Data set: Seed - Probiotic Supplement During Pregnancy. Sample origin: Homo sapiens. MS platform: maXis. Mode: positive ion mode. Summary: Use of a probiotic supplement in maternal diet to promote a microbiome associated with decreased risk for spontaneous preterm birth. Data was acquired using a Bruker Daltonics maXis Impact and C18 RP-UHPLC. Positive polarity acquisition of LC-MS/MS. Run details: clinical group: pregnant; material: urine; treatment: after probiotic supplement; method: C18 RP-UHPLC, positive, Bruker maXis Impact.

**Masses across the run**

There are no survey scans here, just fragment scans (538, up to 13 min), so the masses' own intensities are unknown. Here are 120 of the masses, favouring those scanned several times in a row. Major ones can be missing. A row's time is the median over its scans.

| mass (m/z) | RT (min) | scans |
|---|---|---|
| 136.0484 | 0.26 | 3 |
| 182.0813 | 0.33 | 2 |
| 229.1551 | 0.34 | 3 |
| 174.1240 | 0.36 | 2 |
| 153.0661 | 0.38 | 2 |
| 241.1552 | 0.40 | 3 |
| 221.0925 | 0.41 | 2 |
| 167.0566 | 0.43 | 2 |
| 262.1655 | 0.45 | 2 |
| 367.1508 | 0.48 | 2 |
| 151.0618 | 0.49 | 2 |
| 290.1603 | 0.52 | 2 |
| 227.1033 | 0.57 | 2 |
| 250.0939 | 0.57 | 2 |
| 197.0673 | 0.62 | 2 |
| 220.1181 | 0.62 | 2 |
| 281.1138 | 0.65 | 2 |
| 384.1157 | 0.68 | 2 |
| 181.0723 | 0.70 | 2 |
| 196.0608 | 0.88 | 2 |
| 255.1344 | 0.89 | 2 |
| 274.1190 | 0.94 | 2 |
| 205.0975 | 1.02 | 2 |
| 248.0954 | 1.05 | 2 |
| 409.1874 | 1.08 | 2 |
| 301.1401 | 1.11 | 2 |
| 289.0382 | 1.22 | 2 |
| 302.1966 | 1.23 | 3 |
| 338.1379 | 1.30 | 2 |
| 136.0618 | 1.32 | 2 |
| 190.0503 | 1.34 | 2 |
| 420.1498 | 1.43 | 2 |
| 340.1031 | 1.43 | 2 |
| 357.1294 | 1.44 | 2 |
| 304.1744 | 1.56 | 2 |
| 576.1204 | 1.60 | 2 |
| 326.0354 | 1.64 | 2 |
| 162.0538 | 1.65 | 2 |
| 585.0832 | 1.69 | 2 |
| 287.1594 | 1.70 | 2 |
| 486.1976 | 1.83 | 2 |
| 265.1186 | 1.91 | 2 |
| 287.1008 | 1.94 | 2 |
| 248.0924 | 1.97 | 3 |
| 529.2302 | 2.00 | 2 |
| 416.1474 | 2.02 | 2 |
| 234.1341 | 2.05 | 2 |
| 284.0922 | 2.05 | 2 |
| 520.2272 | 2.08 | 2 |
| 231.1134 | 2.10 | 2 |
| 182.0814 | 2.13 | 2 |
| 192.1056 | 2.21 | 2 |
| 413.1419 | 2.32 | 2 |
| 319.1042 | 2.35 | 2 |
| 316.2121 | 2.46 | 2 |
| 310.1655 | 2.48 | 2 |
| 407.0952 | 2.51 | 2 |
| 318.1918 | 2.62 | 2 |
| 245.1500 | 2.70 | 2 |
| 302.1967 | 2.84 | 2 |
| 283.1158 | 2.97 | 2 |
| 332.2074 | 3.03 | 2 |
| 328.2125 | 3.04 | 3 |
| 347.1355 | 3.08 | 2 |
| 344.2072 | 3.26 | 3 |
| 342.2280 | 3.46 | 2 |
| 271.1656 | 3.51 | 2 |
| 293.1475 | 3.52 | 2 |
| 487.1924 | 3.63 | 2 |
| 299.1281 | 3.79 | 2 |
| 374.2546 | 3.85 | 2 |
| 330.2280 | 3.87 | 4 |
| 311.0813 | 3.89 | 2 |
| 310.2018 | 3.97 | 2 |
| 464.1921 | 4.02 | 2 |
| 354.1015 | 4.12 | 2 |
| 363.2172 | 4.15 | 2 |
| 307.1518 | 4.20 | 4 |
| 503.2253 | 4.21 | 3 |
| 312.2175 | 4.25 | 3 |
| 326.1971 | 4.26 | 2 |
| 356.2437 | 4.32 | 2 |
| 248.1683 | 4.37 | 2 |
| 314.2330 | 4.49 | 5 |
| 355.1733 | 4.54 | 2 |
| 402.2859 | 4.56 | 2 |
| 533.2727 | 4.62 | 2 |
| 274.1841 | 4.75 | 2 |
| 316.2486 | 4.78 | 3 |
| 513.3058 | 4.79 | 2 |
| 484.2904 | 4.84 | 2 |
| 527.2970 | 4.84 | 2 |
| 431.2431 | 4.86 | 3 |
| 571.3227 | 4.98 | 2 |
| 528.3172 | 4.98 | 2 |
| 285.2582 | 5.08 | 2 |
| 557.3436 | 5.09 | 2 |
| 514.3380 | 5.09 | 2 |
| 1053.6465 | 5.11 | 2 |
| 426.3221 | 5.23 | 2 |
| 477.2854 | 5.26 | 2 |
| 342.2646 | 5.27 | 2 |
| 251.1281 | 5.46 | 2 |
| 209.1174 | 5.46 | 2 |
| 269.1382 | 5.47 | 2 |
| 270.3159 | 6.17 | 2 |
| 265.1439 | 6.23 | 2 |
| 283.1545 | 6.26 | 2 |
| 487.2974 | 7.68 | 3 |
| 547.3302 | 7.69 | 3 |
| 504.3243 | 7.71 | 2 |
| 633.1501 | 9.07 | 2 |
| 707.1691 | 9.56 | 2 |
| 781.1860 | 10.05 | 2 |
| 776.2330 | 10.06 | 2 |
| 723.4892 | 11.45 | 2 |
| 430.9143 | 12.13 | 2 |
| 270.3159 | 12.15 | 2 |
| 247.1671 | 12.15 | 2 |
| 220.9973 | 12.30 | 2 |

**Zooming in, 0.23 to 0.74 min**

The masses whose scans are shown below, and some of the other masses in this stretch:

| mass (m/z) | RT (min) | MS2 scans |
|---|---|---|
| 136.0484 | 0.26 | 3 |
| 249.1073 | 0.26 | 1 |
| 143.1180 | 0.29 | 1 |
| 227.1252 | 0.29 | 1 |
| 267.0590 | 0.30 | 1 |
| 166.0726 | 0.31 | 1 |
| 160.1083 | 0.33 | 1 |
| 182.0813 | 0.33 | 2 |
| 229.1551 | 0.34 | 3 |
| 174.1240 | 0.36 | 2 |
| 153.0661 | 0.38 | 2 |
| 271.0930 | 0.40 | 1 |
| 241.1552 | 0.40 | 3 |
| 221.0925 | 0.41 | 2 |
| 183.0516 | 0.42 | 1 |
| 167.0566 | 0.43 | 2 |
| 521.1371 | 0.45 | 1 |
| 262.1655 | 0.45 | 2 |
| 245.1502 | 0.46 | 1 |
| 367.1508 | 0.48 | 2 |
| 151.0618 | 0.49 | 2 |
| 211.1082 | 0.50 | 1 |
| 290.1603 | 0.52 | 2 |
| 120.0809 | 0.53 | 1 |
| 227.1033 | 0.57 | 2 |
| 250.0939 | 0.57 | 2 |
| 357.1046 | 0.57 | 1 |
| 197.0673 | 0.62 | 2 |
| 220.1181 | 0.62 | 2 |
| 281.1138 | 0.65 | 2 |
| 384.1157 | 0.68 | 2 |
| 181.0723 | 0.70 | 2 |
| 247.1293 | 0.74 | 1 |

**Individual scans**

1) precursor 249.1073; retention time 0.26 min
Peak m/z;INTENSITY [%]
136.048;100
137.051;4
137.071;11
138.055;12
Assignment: The ion is C8H14N6NaO2+. Another ion of the same compound would help confirm this.
Peak formulas, by exact mass:
  136.048 C4H7N3NaO+ (C4H7N3O lost)

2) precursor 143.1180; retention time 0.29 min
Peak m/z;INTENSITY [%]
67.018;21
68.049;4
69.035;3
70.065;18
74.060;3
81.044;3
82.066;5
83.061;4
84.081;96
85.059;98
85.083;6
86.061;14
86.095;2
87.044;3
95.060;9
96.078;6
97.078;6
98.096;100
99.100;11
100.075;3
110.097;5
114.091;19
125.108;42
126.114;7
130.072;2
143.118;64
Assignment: The ion is C7H15N2O+.
Peak formulas, by exact mass:
  143.118 precursor
  125.108 C7H13N2+ (H2O lost)
  114.091 C6H12NO+ (CH3N lost)
  98.096 C6H12N+ (CH3NO lost)
  95.060 C5H7N2+
  84.081 C5H10N+ (C2H5NO lost)
  82.066 C5H8N+ (C2H7NO lost)
  70.065 C4H8N+ (C3H7NO lost)
  67.018 C4H3O+

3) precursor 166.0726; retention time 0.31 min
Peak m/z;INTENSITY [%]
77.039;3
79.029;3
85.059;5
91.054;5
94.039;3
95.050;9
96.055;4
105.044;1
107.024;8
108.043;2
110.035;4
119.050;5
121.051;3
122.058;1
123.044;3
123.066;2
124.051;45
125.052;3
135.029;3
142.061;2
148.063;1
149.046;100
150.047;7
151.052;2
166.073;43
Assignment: Ion C6H8N5O+, likely [M+H]+ of C6H7N5O; structure open. Class: Imidazopyrimidines.
Peak formulas, by exact mass:
  166.073 precursor
  149.046 C6H5N4O+ (NH3 lost)
  124.051 C5H6N3O+ (CH2N2 lost)
  107.024 C5H3N2O+ (CH5N3 lost)
Structure candidates for C6H7N5O [M+H]+, most likely first:
  7-MeG, Cn1cnc2nc(N)nc(O)c21, p=35%
  1-Methylguanine, Cn1c(N)nc2nc[nH]c2c1=O, p=5%
  none of these, p=60%

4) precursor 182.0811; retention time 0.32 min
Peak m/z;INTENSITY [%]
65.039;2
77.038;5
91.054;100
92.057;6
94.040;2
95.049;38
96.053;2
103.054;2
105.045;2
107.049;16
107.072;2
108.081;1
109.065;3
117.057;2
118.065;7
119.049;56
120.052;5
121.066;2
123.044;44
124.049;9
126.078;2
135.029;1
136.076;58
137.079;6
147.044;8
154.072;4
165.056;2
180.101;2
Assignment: Level 2: Tyrosine | C9H11NO3 | [M+H]+ | NC(Cc1ccc(O)cc1)C(=O)O. Compound class: Carboxylic acids and derivatives.
Peak formulas, by exact mass:
  165.056 C9H9O3+ (NH3 lost)
  147.044 C9H7O2+ (H2O + NH3 lost)
  136.076 C8H10NO+ tyrosine immonium
  123.044 C7H7O2+ (C2H5NO lost)
  121.066 C8H9O+ (CH3NO2 lost)
  119.049 C8H7O+ (CH5NO2 lost)
  118.065 C8H8N+ (CH2O2 + H2O lost)
  109.065 C7H9O+ (C2H3NO2 lost)
  107.049 C7H7O+ hydroxybenzyl
  103.054 C8H7+ (CH5NO3 lost)
  95.049 C6H7O+ (C3H5NO2 lost)
  91.054 C7H7+ benzyl/tropylium
  77.038 C6H5+ phenyl
  65.039 C5H5+ (C4H7NO3 lost)

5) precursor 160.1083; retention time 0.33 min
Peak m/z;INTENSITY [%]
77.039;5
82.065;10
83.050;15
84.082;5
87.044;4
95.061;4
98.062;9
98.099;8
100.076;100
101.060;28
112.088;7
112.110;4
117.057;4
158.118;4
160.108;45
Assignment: Ion C6H14N3O2+, likely [M+H]+ of C6H13N3O2; structure open.
Peak formulas, by exact mass:
  160.108 precursor
  112.088 C5H10N3+ (CH4O2 lost)
  101.060 C5H9O2+ (CH5N3 lost)
  100.076 C5H10NO+ (CH4N2O lost)
  84.082 C5H10N+ (CH4N2O2 lost)
  83.050 C5H7O+ (CH7N3O lost)
  82.065 C5H8N+ (CH6N2O2 lost)
Structure candidates for C6H13N3O2 [M+H]+, most likely first:
  delta-guanidinovaleric acid, N=C(N)NCCCCC(=O)O, p=50%
  none of these, p=50%

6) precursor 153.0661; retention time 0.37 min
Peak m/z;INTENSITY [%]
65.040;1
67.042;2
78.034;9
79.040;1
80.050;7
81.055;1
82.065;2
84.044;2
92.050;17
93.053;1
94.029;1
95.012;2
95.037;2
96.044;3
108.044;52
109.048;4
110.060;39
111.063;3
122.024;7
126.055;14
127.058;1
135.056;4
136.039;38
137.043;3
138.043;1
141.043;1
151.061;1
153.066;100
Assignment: Best structure, with high confidence: N1-Methyl-2-pyridone-5-carboxamide, Cn1cc(C(N)=O)ccc1=O (C7H8N2O2, [M+H]+). Class: Pyridines and derivatives.
Peak formulas, by exact mass:
  136.039 C7H6NO2+ (NH3 lost)
  135.056 C7H7N2O+ (H2O lost)
  126.055 C6H8NO2+ (HCN lost)
  122.024 C6H4NO2+ (CH5N lost)
  110.060 C6H8NO+ (HNCO lost)
  108.044 C6H6NO+ (CH3NO lost)
  96.044 C5H6NO+ (C2H3NO lost)
  92.050 C6H6N+ (CH3NO2 lost)
  84.044 C4H6NO+ (C3H3NO lost)
  80.050 C5H6N+ (C2H3NO2 lost)
  78.034 C5H4N+ (C2H5NO2 lost)
Structure candidates for C7H8N2O2 [M+H]+, most likely first:
  N1-Methyl-2-pyridone-5-carboxamide, Cn1cc(C(N)=O)ccc1=O, p=97%
  none of these, p=3%

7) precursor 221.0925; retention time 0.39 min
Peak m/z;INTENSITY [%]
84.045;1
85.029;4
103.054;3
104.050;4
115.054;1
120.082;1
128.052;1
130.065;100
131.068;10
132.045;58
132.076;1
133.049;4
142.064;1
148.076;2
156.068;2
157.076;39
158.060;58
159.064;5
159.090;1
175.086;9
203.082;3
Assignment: Ion C11H13N2O3+, likely [M+H]+ of C11H12N2O3; structure open. Class: Indoles and derivatives.
Peak formulas, by exact mass:
  175.086 C10H11N2O+ (CH2O2 lost)
  158.060 C10H8NO+ (CH5NO2 lost)
  157.076 C10H9N2+ (CH2O2 + H2O lost)
  132.045 C8H6NO+ (C3H7NO2 lost)
  130.065 C9H8N+ (C2H5NO3 lost)
Structure candidates for C11H12N2O3 [M+H]+, most likely first:
  Oxindolylalanine, NC(CC1C(=O)Nc2ccccc21)C(=O)O, p=39%
  2-amino-3-(3-hydroxyindol-3-yl)propanoic acid, NC(CC1(O)C=Nc2ccccc21)C(=O)O, p=5%
  2-(3-amino-2-oxo-3,4-dihydro-1H-quinolin-4-yl)acetic acid, NC1C(=O)Nc2ccccc2C1CC(=O)O, p=4%
  NC1CC2(O)C(O)c3ccccc3N2C1=O (in silico), p=3%
  none of these, p=49%

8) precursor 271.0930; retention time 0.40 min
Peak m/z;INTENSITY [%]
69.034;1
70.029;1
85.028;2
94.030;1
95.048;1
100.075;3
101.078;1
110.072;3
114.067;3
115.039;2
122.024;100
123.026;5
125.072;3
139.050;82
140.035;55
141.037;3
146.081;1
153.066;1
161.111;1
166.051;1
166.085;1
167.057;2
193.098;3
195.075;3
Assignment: Ion C11H15N2O6+, likely [M+H]+ of C11H14N2O6; structure open.
Peak formulas, by exact mass:
  140.035 C6H6NO3+ (C5H9NO3 lost)
  139.050 C6H7N2O2+ (C5H8O4 lost)
  122.024 C6H4NO2+ (C5H11NO4 lost)
Structure candidates for C11H14N2O6 [M+H]+, most likely first:
  NC(=O)c1cccn(C2OC(CO)C(O)C2O)c1=O, p=25%
  1 Beta-ribofuranosylpyridin-4-one 3-carboxamide, NC(=O)c1cn(C2OC(CO)C(O)C2O)ccc1=O, p=7%
  none of these, p=68%

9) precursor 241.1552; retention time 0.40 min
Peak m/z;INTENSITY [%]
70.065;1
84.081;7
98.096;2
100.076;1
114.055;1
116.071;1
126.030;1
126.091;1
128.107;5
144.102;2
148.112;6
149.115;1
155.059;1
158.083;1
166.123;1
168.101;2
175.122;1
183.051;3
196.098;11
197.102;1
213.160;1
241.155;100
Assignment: The ion is C12H21N2O3+.
Peak formulas, by exact mass:
  241.155 precursor
  213.160 C11H21N2O2+ (CO lost)
  196.098 C10H14NO3+ (C2H7N lost)
  166.123 C10H16NO+ (C2H5NO2 lost)
  148.112 C10H14N+ (C2H7NO3 lost)
  144.102 C7H14NO2+ (C5H7NO lost)
  128.107 C7H14NO+ (C5H7NO2 lost)
  126.091 C7H12NO+ (C5H9NO2 lost)
  116.071 C5H10NO2+ (C7H11NO lost)
  114.055 C5H8NO2+ (C7H13NO lost)
  100.076 C5H10NO+ (C7H11NO2 lost)
  98.096 C6H12N+ (C6H9NO3 lost)
  84.081 C5H10N+ (C7H11NO3 lost)
  70.065 C4H8N+ (C8H13NO3 lost)

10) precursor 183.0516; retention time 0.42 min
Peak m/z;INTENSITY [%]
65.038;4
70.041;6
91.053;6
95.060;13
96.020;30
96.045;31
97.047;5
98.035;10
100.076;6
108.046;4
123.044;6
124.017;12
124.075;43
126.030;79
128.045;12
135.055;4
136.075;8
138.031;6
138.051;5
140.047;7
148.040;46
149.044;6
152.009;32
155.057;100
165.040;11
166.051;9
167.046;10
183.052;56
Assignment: Ion C6H7N4O3+, likely [M+H]+ of C6H6N4O3; structure open. Class: Imidazopyrimidines.
Peak formulas, by exact mass:
  183.052 precursor
  165.040 C6H5N4O2+ (H2O lost)
  155.057 C5H7N4O2+ (CO lost)
  128.045 C4H6N3O2+ (C2HNO lost)
  126.030 C4H4N3O2+ (C2H3NO lost)
  98.035 C3H4N3O+ (C3H3NO2 lost)
  96.045 C5H6NO+ (CHN3O2 lost)
  95.060 C5H7N2+ (CN2O3 lost)
Structure candidates for C6H6N4O3 [M+H]+, most likely first:
  1-methyluric acid, Cn1c(=O)[nH]c2[nH]c(=O)[nH]c2c1=O, p=48%
  CN1C(=O)NC(=N)C(=NC=O)C1=O, p=13%
  2-methoxy-7,9-dihydro-1H-purine-6,8-dione, COc1nc2[nH]c(=O)[nH]c2c(=O)[nH]1, p=5%
  none of these, p=34%

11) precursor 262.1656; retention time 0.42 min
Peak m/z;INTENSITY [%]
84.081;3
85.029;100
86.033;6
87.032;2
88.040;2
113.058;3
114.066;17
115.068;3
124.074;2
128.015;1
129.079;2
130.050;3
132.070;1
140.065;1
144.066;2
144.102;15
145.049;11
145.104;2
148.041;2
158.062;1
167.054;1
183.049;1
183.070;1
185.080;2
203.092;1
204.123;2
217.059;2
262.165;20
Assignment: Lipid: CAR 5:0;O (C12H23NO5, [M+H]+).
Peak formulas, by exact mass:
  262.165 precursor
  145.049 C6H9O4+ (C6H15NO lost)
  144.102 C7H14NO2+ (C5H10O3 lost)
  85.029 C4H5O2+ (C8H19NO3 lost)

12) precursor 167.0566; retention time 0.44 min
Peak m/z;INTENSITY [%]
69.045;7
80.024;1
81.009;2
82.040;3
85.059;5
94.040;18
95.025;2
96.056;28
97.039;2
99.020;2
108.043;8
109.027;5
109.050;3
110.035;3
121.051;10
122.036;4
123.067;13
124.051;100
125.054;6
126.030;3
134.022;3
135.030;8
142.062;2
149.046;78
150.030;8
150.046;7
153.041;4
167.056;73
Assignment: The ion is C6H7N4O2+. Class: Imidazopyrimidines.
Peak formulas, by exact mass:
  167.056 precursor
  150.030 C6H4N3O2+ (NH3 lost)
  149.046 C6H5N4O+ (H2O lost)
  135.030 C5H3N4O+ (CH4O lost)
  124.051 C5H6N3O+ (HNCO lost)
  123.067 C5H7N4+ (CO2 lost)
  121.051 C5H5N4+ (CH2O2 lost)
  96.056 C4H6N3+ (C2HNO2 lost)
  94.040 C4H4N3+ (C2H3NO2 lost)
  69.045 C3H5N2+ (C3H2N2O2 lost)

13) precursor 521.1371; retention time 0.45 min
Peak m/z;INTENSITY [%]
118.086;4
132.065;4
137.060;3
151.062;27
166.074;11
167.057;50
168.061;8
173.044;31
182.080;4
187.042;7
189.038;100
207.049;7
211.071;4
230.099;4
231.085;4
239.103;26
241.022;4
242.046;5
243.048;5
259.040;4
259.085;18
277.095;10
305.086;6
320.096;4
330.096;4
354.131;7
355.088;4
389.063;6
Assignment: By mass alone: 167.057 C6H7N4O2+, 151.062 C6H7N4O+.

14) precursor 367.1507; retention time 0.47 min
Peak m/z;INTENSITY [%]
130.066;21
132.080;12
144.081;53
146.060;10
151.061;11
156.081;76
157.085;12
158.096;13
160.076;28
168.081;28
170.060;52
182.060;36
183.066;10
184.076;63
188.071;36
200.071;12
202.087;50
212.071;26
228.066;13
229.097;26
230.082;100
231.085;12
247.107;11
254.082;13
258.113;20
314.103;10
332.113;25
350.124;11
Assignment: [M+H]+ of C17H22N2O7. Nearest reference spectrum 1-beta-D-Glucopyranosyl-L-tryptophan, NC(Cc1cn(C2OC(CO)C(O)C(O)C2O)c2ccccc12)C(=O)O; the fit is partial, so an isomer is as likely. Compound class: Nucleosides, nucleotides, and analogues / Nucleoside and nucleotide analogues.
Peak formulas, by exact mass:
  332.113 C17H18NO6+ (H2O + NH3 lost)
  314.103 C17H16NO5+ (2 H2O + NH3 lost)
  258.113 C15H16NO3+ (C2H7NO4 lost)
  230.082 C13H12NO3+ (C4H11NO4 lost)
  229.097 C13H13N2O2+ (C4H10O5 lost)
  202.087 C12H12NO2+ (C5H11NO5 lost)
  200.071 C12H10NO2+ (C5H13NO5 lost)
  188.071 C11H10NO2+ (C6H13NO5 lost)
  184.076 C12H10NO+ (C5H13NO6 lost)
  182.060 C12H8NO+
  170.060 C11H8NO+ (C6H15NO6 lost)
  168.081 C12H10N+ (C5H13NO7 lost)
  160.076 C10H10NO+
  158.096 C11H12N+
  156.081 C11H10N+
  146.060 C9H8NO+
  144.081 C10H10N+
  132.080 C9H10N+
  130.066 C9H8N+

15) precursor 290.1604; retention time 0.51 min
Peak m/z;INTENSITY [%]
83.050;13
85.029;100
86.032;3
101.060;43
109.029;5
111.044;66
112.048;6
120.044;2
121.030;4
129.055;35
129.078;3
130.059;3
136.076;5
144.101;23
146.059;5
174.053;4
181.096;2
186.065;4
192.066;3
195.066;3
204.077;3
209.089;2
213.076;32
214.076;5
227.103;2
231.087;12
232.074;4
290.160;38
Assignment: Level 3: CAR 6:1;O2 | C13H23NO6 | [M+H]+.
Peak formulas, by exact mass:
  290.160 precursor
  231.087 C10H15O6+ (C3H9N lost)
  213.076 C10H13O5+
  144.101 C7H14NO2+ (C6H10O4 lost)
  136.076 C8H10NO+
  129.055 C6H9O3+ (C7H15NO3 lost)
  111.044 C6H7O2+ (C7H17NO4 lost)
  109.029 C6H5O2+
  101.060 C5H9O2+ (C8H15NO4 lost)
  85.029 C4H5O2+
  83.050 C5H7O+

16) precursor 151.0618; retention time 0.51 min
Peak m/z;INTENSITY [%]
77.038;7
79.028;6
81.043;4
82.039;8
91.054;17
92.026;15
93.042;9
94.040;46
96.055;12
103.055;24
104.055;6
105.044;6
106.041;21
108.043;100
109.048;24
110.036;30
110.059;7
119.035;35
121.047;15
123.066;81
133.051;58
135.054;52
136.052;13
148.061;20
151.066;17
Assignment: The ion is C6H7N4O+.
Peak formulas, by exact mass:
  133.051 C6H5N4+ (H2O lost)
  123.066 C5H7N4+ (CO lost)
  119.035 C5H3N4+ (CH4O lost)
  110.036 C4H4N3O+ (C2H3N lost)
  108.043 C4H4N4+•
  106.041 C5H4N3+ (CH3NO lost)
  96.055 C4H6N3+ (C2HNO lost)
  94.040 C4H4N3+ (C2H3NO lost)
  82.039 C3H4N3+ (C3H3NO lost)
  79.028 C4H3N2+ (C2H4N2O lost)

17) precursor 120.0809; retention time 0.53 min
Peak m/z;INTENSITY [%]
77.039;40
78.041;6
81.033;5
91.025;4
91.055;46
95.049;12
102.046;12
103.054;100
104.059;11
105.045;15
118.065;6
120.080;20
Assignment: The ion is C8H10N+. Possibly formed in the source.
Peak formulas, by exact mass:
  120.080 precursor
  103.054 C8H7+ (NH3 lost)
  102.046 C8H6+•
  91.055 C7H7+ (CH3N lost)
  77.039 C6H5+ (C2H5N lost)

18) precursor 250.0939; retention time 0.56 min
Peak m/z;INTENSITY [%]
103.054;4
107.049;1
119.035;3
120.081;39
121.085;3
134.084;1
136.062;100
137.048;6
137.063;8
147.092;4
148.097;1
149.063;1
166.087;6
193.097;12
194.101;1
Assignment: The ion is C10H12N5O3+. Another ion of the same compound would help confirm this.
Peak formulas, by exact mass:
  147.092 C9H11N2+ (CHN3O3 lost)
  136.062 C5H6N5+ (C5H6O3 lost)
  120.081 C8H10N+ (C2H2N4O3 lost)

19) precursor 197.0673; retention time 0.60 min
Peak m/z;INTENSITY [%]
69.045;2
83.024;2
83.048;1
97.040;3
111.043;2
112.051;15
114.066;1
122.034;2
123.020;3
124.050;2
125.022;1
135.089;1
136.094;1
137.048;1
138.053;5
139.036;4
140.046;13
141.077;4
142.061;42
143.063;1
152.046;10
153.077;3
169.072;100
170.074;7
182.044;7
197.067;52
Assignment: Ion C7H9N4O3+, likely [M+H]+ of C7H8N4O3; structure open. Class: Imidazopyrimidines.
Peak formulas, by exact mass:
  197.067 precursor
  169.072 C6H9N4O2+ (CO lost)
  152.046 C6H6N3O2+ (CH3NO lost)
  142.061 C5H8N3O2+ (C2HNO lost)
  140.046 C5H6N3O2+ (C2H3NO lost)
  112.051 C4H6N3O+ (C3H3NO2 lost)
Structure candidates for C7H8N4O3 [M+H]+, most likely first:
  1,3-dimethyluric acid, Cn1c(=O)c2[nH]c(=O)[nH]c2n(C)c1=O, p=25%
  1,9-dimethyluric acid, Cn1c(=O)[nH]c2c([nH]c(=O)n2C)c1=O, p=6%
  6,8-dihydroxy-3,7-dimethylpurin-2-one, Cn1c(=O)[nH]c(=O)c2c1[nH]c(=O)n2C, p=6%
  Cn1c(=O)[nH]c(=O)c2[nH]c(=O)n(C)c21, p=5%
  1,7-dimethyluric acid, Cn1c(=O)[nH]c2[nH]c(=O)n(C)c2c1=O, p=4%
  none of these, p=54%

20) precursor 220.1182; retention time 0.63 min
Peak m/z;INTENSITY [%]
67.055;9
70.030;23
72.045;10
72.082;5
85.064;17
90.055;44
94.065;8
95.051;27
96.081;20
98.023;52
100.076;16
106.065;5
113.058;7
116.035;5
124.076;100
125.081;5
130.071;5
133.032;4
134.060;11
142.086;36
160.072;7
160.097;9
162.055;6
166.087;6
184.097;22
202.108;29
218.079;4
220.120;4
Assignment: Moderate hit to pantothenic acid, O=C(O)CCNC(=O)C(O)C(C)(C)CO; C9H17NO5 as [M+H]+. The formula is firmer than the structure. (Organic oxygen compounds > Organooxygen compounds).
Peak formulas, by exact mass:
  220.120 precursor
  202.108 C9H16NO4+ (H2O lost)
  184.097 C9H14NO3+ (2 H2O lost)
  160.097 C7H14NO3+ (C2H4O2 lost)
  142.086 C7H12NO2+ (C2H6O3 lost)
  124.076 C7H10NO+
  116.035 C4H6NO3+ (C5H12O2 lost)
  98.023 C4H4NO2+
  96.081 C6H10N+ (C3H8O5 lost)
  90.055 C3H8NO2+ (C6H10O3 lost)
  85.064 C5H9O+ (C4H9NO4 lost)
  72.045 C3H6NO+ (C6H12O4 lost)
  70.030 C3H4NO+ (C6H14O4 lost)

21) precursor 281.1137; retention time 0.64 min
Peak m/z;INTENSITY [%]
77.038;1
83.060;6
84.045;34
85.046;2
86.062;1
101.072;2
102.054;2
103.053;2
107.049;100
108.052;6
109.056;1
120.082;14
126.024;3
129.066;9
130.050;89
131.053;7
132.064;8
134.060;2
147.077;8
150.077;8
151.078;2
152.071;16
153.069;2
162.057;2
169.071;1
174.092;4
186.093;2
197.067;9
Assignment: Ion C13H17N2O5+, likely [M+H]+ of C13H16N2O5; structure open. Class: Carboxylic acids and derivatives.
Peak formulas, by exact mass:
  174.092 C11H12NO+ (C2H5NO4 lost)
  152.071 C8H10NO2+ (C5H7NO3 lost)
  150.077 C5H12NO4+ (C8H5NO lost)
  147.077 C5H11N2O3+ (C8H6O2 lost)
  130.050 C5H8NO3+ (C8H9NO2 lost)
  129.066 C5H9N2O2+ (C8H8O3 lost)
  120.082 C8H10N+ (C5H7NO5 lost)
  107.049 C7H7O+ (C6H10N2O4 lost)
  84.045 C4H6NO+ (C9H11NO4 lost)
  83.060 C4H7N2+ (C9H10O5 lost)
Structure candidates for C13H16N2O5 [M+H]+, most likely first:
  NC(=O)CCC(NC(=O)Cc1ccc(O)cc1)C(=O)O (in silico), p=21%
  3-hydroxyphenylacetoylglutamine, NC(=O)CCC(NC(=O)Cc1cccc(O)c1)C(=O)O, p=8%
  none of these, p=71%

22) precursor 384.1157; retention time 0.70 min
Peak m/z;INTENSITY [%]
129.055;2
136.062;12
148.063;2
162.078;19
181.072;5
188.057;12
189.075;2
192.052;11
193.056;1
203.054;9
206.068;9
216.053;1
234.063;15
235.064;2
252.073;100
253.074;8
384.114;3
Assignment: Neutral formula C14H17N5O8 ([M+H]+); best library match S-N6-succinyladenosine, SMILES O=C(O)CC(Nc1ncnc2c1ncn2C1OC(CO)C(O)C1O)C(=O)O. Class: Nucleosides, nucleotides, and analogues > Purine nucleosides.
Peak formulas, by exact mass:
  384.114 precursor
  252.073 C9H10N5O4+ (C5H8O4 lost)
  234.063 C9H8N5O3+ (C5H10O5 lost)
  206.068 C8H8N5O2+ (C6H10O6 lost)
  192.052 C7H6N5O2+ (C7H12O6 lost)
  188.057 C8H6N5O+ (C6H12O7 lost)
  162.078 C7H8N5+
  148.063 C6H6N5+
  136.062 C5H6N5+ protonated adenine

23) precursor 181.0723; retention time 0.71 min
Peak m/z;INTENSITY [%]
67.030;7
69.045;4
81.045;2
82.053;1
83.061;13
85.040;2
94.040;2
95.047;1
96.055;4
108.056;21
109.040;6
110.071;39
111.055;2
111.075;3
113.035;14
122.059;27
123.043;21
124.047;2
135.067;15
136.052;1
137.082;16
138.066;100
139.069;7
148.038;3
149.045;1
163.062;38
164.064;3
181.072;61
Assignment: Putatively Theobromine (C7H8N4O2, [M+H]+): Cn1cnc2c1c(=O)[nH]c(=O)n2C. (Imidazopyrimidines).
Peak formulas, by exact mass:
  181.072 precursor
  163.062 C7H7N4O+ (H2O lost)
  138.066 C6H8N3O+ (HNCO lost)
  137.082 C6H9N4+ (CO2 lost)
  135.067 C6H7N4+ (CH2O2 lost)
  123.043 C5H5N3O+•
  122.059 C5H6N4+•
  113.035 C4H5N2O2+ (C3H4N2 lost)
  110.071 C5H8N3+ (C2HNO2 lost)
  109.040 C5H5N2O+ (C2H4N2O lost)
  108.056 C5H6N3+ (C2H3NO2 lost)
  83.061 C4H7N2+ (C3H2N2O2 lost)
  69.045 C3H5N2+ (C4H4N2O2 lost)
  67.030 C3H3N2+ (C4H6N2O2 lost)

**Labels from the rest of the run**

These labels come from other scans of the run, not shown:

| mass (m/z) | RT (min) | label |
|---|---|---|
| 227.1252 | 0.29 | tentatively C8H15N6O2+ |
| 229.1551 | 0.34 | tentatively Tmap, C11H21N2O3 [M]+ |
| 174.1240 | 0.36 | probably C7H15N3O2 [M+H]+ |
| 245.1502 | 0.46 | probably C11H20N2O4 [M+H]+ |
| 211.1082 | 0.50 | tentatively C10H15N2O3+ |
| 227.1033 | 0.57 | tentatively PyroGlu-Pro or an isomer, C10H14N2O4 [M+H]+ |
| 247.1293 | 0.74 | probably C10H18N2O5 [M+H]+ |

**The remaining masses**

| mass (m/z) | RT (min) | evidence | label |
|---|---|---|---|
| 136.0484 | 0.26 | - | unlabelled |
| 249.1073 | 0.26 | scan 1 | probably C8H14N6NaO2+ |
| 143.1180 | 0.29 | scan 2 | C7H15N2O+ |
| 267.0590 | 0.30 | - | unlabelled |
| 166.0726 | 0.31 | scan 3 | probably C6H7N5O [M+H]+ |
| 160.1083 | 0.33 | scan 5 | probably C6H13N3O2 [M+H]+ |
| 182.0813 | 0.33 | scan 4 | putatively Tyrosine, C9H11NO3 [M+H]+ |
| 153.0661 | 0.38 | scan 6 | N1-Methyl-2-pyridone-5-carboxamide, C7H8N2O2 [M+H]+ |
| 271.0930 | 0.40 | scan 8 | probably C11H14N2O6 [M+H]+ |
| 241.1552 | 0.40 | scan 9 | C12H21N2O3+ |
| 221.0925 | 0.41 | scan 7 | probably C11H12N2O3 [M+H]+ |
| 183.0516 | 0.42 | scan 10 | probably C6H6N4O3 [M+H]+ |
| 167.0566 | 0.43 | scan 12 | C6H7N4O2+ |
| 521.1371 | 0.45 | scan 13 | unlabelled |
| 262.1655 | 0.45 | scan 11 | CAR 5:0;O, C12H23NO5 [M+H]+ |
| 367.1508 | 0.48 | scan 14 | tentatively 1-beta-D-Glucopyranosyl-L-tryptophan or an isomer, C17H22N2O7 [M+H]+ |
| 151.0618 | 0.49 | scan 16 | C6H7N4O+ |
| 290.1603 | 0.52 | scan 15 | CAR 6:1;O2, C13H23NO6 [M+H]+ |
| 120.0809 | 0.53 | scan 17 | C8H10N+ |
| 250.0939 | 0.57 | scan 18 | probably C10H12N5O3+ |
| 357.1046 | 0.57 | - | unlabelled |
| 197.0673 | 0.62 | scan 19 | probably C7H8N4O3 [M+H]+ |
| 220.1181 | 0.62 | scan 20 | tentatively pantothenic acid or an isomer, C9H17NO5 [M+H]+ |
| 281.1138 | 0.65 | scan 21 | probably C13H16N2O5 [M+H]+ |
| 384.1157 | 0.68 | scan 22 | putatively S-N6-succinyladenosine, C14H17N5O8 [M+H]+ |
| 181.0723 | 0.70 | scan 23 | putatively Theobromine, C7H8N4O2 [M+H]+ |